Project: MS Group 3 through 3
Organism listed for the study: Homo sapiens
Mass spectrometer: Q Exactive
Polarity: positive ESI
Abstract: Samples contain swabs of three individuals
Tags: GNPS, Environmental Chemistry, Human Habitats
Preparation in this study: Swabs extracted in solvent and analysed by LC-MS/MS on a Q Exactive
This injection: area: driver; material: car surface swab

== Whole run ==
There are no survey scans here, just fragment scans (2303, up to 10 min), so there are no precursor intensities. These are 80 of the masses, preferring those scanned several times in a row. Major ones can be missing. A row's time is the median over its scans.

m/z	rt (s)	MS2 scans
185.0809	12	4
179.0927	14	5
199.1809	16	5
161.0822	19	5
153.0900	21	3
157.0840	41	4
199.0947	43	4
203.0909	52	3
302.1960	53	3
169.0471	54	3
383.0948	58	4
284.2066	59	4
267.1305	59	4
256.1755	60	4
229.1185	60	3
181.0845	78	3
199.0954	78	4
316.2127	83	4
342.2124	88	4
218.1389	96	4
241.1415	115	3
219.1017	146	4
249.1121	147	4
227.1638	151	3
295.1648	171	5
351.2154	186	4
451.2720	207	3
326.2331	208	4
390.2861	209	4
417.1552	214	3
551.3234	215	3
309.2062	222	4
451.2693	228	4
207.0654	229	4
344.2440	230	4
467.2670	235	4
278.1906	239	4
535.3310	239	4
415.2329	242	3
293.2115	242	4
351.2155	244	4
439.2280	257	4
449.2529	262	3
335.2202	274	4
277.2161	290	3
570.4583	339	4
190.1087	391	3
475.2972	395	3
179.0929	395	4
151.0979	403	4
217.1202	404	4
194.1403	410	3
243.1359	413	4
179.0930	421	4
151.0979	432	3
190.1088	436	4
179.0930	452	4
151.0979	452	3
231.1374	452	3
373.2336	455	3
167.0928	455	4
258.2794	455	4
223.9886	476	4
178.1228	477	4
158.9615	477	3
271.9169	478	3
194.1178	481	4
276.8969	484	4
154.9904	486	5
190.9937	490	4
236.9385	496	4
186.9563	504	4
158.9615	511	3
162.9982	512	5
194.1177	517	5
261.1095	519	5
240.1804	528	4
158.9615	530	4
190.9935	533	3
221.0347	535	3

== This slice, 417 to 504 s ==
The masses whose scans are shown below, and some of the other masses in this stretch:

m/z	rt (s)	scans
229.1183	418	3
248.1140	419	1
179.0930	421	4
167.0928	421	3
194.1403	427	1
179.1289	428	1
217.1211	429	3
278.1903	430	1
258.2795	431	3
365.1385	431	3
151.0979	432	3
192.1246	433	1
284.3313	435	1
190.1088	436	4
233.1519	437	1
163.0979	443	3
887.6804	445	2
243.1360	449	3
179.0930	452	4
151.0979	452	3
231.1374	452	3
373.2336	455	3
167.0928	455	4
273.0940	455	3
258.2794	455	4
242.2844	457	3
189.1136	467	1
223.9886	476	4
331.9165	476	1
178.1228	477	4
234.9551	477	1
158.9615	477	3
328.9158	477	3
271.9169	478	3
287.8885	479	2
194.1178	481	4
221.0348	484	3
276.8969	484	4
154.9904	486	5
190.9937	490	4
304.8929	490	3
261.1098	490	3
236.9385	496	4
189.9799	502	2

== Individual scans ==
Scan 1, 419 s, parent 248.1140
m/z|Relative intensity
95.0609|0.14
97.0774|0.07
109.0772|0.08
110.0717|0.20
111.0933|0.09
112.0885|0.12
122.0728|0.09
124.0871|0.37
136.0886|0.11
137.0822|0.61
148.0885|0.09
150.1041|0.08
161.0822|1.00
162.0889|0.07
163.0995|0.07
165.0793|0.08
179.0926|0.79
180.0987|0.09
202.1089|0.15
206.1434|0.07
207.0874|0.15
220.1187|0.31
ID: Losses from the precursor: CO to 220.1187, CH2O2 to 202.1089. Formula candidates: C11H14N5O2+, score 0.88. If right, neutral C11H13N5O2, [M+H]+. Assuming C11H14N5O2+: fragments: 220.1187 C10H14N5O+, 207.0874 C9H11N4O2+, 202.1089 C10H12N5+, 179.0926 C8H11N4O+, 161.0822 C8H9N4+, 137.0822 C6H9N4+, 124.0871 C6H10N3+, 110.0717 C5H8N3+, 109.0772 C6H9N2+, 95.0609 C5H7N2+.

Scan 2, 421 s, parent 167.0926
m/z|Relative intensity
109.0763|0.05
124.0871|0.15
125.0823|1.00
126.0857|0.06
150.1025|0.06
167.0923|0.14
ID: Likely formula C7H10N4O ([M+H]+, ion C7H11N4O+). Class: Organonitrogen compounds.
Peak assignments: 109.0763 = C6H9N2+ (CH2N2O lost) | 124.0871 = C6H10N3+ (HNCO lost) | 125.0823 = C5H9N4+ (C2H2O lost) | 167.0923 = precursor
Structure candidates for C7H10N4O [M+H]+, most likely first: CC(=O)Nc1nc(C)nc(C)n1 (in silico) 0.06 | CC(=O)Nc1nnc(C)c(C)n1 (in silico) 0.05 | N-[6-(methylamino)pyrimidin-4-yl]acetamide, CNc1cc(NC(C)=O)ncn1 0.04 | none of these 0.85

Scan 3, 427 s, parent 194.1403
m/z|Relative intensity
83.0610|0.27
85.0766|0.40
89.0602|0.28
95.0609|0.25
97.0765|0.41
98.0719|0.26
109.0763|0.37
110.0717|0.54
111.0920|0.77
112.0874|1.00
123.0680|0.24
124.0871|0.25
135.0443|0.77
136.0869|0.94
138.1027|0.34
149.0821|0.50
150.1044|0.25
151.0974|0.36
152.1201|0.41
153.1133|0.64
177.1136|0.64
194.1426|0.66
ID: Composition C9H16N5+; not identified further.
Peak assignments: 83.0610 = C4H7N2+ (C5H9N3 lost) | 85.0766 = C4H9N2+ (C5H7N3 lost) | 95.0609 = C5H7N2+ (C4H9N3 lost) | 97.0765 = C5H9N2+ (C4H7N3 lost) | 98.0719 = C4H8N3+ (C5H8N2 lost) | 109.0763 = C6H9N2+ (C3H7N3 lost) | 110.0717 = C5H8N3+ (C4H8N2 lost) | 111.0920 = C6H11N2+ (C3H5N3 lost) | 112.0874 = C5H10N3+ (C4H6N2 lost) | 124.0871 = C6H10N3+ (C3H6N2 lost) | 136.0869 = C7H10N3+ (C2H6N2 lost) | 138.1027 = C7H12N3+ (C2H4N2 lost) | 149.0821 = C7H9N4+ (C2H7N lost) | 151.0974 = C7H11N4+ (C2H5N lost) | 153.1133 = C7H13N4+ (C2H3N lost) | 194.1426 = precursor

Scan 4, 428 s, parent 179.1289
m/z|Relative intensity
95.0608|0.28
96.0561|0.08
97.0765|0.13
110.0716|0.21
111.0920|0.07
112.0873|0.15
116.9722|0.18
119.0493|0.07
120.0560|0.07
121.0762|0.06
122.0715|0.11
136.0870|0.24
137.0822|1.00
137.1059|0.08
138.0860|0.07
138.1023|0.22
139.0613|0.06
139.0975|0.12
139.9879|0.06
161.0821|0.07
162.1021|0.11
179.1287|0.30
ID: Composition C9H15N4+; not identified further.
Peak assignments: 95.0608 = C5H7N2+ (C4H8N2 lost) | 96.0561 = C4H6N3+ (C5H9N lost) | 97.0765 = C5H9N2+ (C4H6N2 lost) | 110.0716 = C5H8N3+ (C4H7N lost) | 111.0920 = C6H11N2+ (C3H4N2 lost) | 112.0873 = C5H10N3+ (C4H5N lost) | 120.0560 = C6H6N3+ (C3H9N lost) | 121.0762 = C7H9N2+ (C2H6N2 lost) | 122.0715 = C6H8N3+ (C3H7N lost) | 136.0870 = C7H10N3+ (C2H5N lost) | 137.0822 = C6H9N4+ (C3H6 lost) | 138.1023 = C7H12N3+ (C2H3N lost) | 139.0975 = C6H11N4+ (C3H4 lost) | 162.1021 = C9H12N3+ (NH3 lost) | 179.1287 = precursor

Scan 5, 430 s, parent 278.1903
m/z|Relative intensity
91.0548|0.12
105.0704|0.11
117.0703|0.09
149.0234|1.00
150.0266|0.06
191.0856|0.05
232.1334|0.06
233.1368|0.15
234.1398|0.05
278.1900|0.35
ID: Composition C20H24N+; not identified further. Some main peaks are unassigned, so the spectrum may be mixed.

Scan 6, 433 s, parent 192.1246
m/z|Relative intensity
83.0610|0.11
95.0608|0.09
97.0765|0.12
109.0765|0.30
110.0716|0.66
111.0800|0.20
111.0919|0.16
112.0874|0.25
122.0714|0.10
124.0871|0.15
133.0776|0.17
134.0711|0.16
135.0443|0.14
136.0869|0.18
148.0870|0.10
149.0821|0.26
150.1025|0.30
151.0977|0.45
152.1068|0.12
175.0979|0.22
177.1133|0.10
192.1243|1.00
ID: Composition C9H14N5+; not identified further.
Peak assignments: 83.0610 = C4H7N2+ (C5H7N3 lost) | 95.0608 = C5H7N2+ (C4H7N3 lost) | 97.0765 = C5H9N2+ (C4H5N3 lost) | 109.0765 = C6H9N2+ (C3H5N3 lost) | 110.0716 = C5H8N3+ (C4H6N2 lost) | 111.0919 = C6H11N2+ (C3H3N3 lost) | 112.0874 = C5H10N3+ (C4H4N2 lost) | 122.0714 = C6H8N3+ (C3H6N2 lost) | 124.0871 = C6H10N3+ (C3H4N2 lost) | 134.0711 = C7H8N3+ (C2H6N2 lost) | 136.0869 = C7H10N3+ (C2H4N2 lost) | 148.0870 = C8H10N3+ (CH4N2 lost) | 149.0821 = C7H9N4+ (C2H5N lost) | 150.1025 = C8H12N3+ (CH2N2 lost) | 151.0977 = C7H11N4+ (C2H3N lost) | 152.1068 = C7H12N4+• | 175.0979 = C9H11N4+ (NH3 lost) | 192.1243 = precursor

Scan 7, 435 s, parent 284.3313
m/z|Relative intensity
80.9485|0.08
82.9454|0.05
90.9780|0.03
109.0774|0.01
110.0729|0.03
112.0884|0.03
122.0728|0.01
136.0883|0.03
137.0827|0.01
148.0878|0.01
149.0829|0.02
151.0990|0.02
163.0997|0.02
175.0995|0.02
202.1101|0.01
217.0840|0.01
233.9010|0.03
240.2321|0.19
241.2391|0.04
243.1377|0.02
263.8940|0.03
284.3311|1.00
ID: Tentative composition C19H42N+.

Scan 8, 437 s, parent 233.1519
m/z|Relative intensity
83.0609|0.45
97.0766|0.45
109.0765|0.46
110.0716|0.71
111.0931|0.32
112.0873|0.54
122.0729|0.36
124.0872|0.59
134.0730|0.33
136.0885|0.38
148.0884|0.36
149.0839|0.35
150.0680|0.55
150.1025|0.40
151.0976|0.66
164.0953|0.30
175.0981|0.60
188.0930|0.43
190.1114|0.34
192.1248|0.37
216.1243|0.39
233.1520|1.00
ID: Tentative composition C11H17N6+. This ion alone may not settle the call.
Peak assignments: 83.0609 = C4H7N2+ (C7H10N4 lost) | 97.0766 = C5H9N2+ (C6H8N4 lost) | 109.0765 = C6H9N2+ (C5H8N4 lost) | 110.0716 = C5H8N3+ (C6H9N3 lost) | 112.0873 = C5H10N3+ (C6H7N3 lost) | 124.0872 = C6H10N3+ (C5H7N3 lost) | 150.1025 = C8H12N3+ (C3H5N3 lost) | 151.0976 = C7H11N4+ (C4H6N2 lost) | 175.0981 = C9H11N4+ (C2H6N2 lost) | 188.0930 = C9H10N5+ (C2H7N lost) | 192.1248 = C9H14N5+ (C2H3N lost) | 216.1243 = C11H14N5+ (NH3 lost) | 233.1520 = precursor

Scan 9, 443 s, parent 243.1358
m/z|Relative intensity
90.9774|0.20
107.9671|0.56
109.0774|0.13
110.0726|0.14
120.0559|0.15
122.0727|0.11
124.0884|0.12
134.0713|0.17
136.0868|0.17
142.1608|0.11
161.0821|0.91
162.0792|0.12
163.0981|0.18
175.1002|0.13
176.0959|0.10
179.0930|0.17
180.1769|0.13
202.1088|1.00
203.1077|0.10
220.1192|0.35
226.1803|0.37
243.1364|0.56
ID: Composition C12H15N6+; not identified further. This ion alone may not settle the call.

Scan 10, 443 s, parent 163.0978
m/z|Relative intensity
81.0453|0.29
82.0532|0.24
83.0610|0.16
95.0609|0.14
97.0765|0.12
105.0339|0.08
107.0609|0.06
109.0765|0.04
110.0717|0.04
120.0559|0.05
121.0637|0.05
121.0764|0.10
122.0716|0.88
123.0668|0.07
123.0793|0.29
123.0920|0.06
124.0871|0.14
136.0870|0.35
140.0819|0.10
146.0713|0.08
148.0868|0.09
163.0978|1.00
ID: Composition C8H11N4+; not identified further.
Peak assignments: 81.0453 = C4H5N2+ (C4H6N2 lost) | 83.0610 = C4H7N2+ (C4H4N2 lost) | 95.0609 = C5H7N2+ (C3H4N2 lost) | 97.0765 = C5H9N2+ (C3H2N2 lost) | 107.0609 = C6H7N2+ (C2H4N2 lost) | 109.0765 = C6H9N2+ (C2H2N2 lost) | 110.0717 = C5H8N3+ (C3H3N lost) | 120.0559 = C6H6N3+ (C2H5N lost) | 121.0764 = C7H9N2+ (CH2N2 lost) | 122.0716 = C6H8N3+ (C2H3N lost) | 124.0871 = C6H10N3+ (C2HN lost) | 136.0870 = C7H10N3+ (HCN lost) | 146.0713 = C8H8N3+ (NH3 lost) | 163.0978 = precursor

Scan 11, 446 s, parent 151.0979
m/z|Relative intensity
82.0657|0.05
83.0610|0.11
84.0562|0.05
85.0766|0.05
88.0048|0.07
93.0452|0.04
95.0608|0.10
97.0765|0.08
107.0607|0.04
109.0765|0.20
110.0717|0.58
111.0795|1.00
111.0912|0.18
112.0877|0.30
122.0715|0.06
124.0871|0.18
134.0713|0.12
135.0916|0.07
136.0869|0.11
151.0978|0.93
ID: Composition C7H11N4+; not identified further.
Peak assignments: 82.0657 = C5H8N+ (C2H3N3 lost) | 83.0610 = C4H7N2+ (C3H4N2 lost) | 84.0562 = C3H6N3+ (C4H5N lost) | 85.0766 = C4H9N2+ (C3H2N2 lost) | 93.0452 = C5H5N2+ (C2H6N2 lost) | 95.0608 = C5H7N2+ (C2H4N2 lost) | 97.0765 = C5H9N2+ (C2H2N2 lost) | 107.0607 = C6H7N2+ (CH4N2 lost) | 109.0765 = C6H9N2+ (CH2N2 lost) | 110.0717 = C5H8N3+ (C2H3N lost) | 111.0912 = C6H11N2+ (CN2 lost) | 112.0877 = C5H10N3+ (C2HN lost) | 122.0715 = C6H8N3+ (CH3N lost) | 124.0871 = C6H10N3+ (HCN lost) | 134.0713 = C7H8N3+ (NH3 lost) | 151.0978 = precursor

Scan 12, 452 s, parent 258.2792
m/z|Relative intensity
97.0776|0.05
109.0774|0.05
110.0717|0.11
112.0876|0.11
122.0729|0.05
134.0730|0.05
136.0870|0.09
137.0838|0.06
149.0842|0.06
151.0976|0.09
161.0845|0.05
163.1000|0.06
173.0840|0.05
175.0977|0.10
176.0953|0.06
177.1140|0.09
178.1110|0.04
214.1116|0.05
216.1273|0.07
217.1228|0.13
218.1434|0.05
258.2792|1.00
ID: Unassigned.

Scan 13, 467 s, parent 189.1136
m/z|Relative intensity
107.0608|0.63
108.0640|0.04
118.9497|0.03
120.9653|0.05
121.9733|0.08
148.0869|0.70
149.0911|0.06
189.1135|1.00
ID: Composition C10H13N4+; not identified further.
Peak assignments: 107.0608 = C6H7N2+ (C4H6N2 lost) | 148.0869 = C8H10N3+ (C2H3N lost) | 189.1135 = precursor

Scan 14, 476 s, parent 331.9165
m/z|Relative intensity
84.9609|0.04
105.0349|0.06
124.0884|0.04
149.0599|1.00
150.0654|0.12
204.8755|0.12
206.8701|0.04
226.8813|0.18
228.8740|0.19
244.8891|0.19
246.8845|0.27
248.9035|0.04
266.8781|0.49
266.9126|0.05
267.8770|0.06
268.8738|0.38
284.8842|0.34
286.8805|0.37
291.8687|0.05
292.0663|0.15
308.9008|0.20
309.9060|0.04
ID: Likely inorganic or metal-containing ion.

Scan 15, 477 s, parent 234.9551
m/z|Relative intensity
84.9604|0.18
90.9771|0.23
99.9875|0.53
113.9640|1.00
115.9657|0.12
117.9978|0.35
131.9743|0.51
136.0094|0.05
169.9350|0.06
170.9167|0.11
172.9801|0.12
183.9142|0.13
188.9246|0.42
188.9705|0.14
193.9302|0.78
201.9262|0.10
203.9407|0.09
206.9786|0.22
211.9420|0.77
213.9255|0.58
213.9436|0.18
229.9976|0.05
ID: Likely inorganic or metal-containing ion.

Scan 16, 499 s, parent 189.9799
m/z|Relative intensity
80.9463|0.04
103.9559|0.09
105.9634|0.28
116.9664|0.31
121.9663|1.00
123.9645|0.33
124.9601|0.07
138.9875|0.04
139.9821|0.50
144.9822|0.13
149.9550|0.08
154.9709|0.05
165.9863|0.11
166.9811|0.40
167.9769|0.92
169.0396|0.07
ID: Likely inorganic or metal-containing ion.

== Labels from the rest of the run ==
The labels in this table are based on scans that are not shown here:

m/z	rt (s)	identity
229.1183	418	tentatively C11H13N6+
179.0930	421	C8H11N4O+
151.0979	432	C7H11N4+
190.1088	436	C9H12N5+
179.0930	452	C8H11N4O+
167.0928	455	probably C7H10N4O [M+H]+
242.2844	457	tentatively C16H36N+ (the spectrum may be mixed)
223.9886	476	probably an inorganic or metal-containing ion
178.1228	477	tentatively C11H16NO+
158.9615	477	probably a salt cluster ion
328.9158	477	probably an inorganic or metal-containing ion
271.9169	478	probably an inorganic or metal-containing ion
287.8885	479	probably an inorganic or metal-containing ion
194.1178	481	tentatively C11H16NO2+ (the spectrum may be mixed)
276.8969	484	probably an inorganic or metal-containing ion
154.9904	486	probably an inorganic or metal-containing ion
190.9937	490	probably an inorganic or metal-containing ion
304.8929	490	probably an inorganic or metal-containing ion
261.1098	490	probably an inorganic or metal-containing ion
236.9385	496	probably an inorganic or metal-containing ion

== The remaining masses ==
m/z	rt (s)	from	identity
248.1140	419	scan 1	unknown
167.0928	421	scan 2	probably C7H10N4O [M+H]+
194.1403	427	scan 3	C9H16N5+
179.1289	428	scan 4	C9H15N4+
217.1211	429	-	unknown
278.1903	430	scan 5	probably C20H24N+ (the spectrum may be mixed)
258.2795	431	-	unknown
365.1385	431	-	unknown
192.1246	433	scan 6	C9H14N5+
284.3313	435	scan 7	tentatively C19H42N+
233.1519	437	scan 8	tentatively C11H17N6+
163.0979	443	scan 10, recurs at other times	C8H11N4+ (perhaps background, or a peak's tail)
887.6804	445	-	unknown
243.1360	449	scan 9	probably C12H15N6+
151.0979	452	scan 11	C7H11N4+
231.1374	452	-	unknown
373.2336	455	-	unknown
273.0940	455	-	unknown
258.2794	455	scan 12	unknown
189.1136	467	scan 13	C10H13N4+
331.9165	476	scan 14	probably an inorganic or metal-containing ion
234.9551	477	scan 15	probably an inorganic or metal-containing ion
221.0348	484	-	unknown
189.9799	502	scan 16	probably an inorganic or metal-containing ion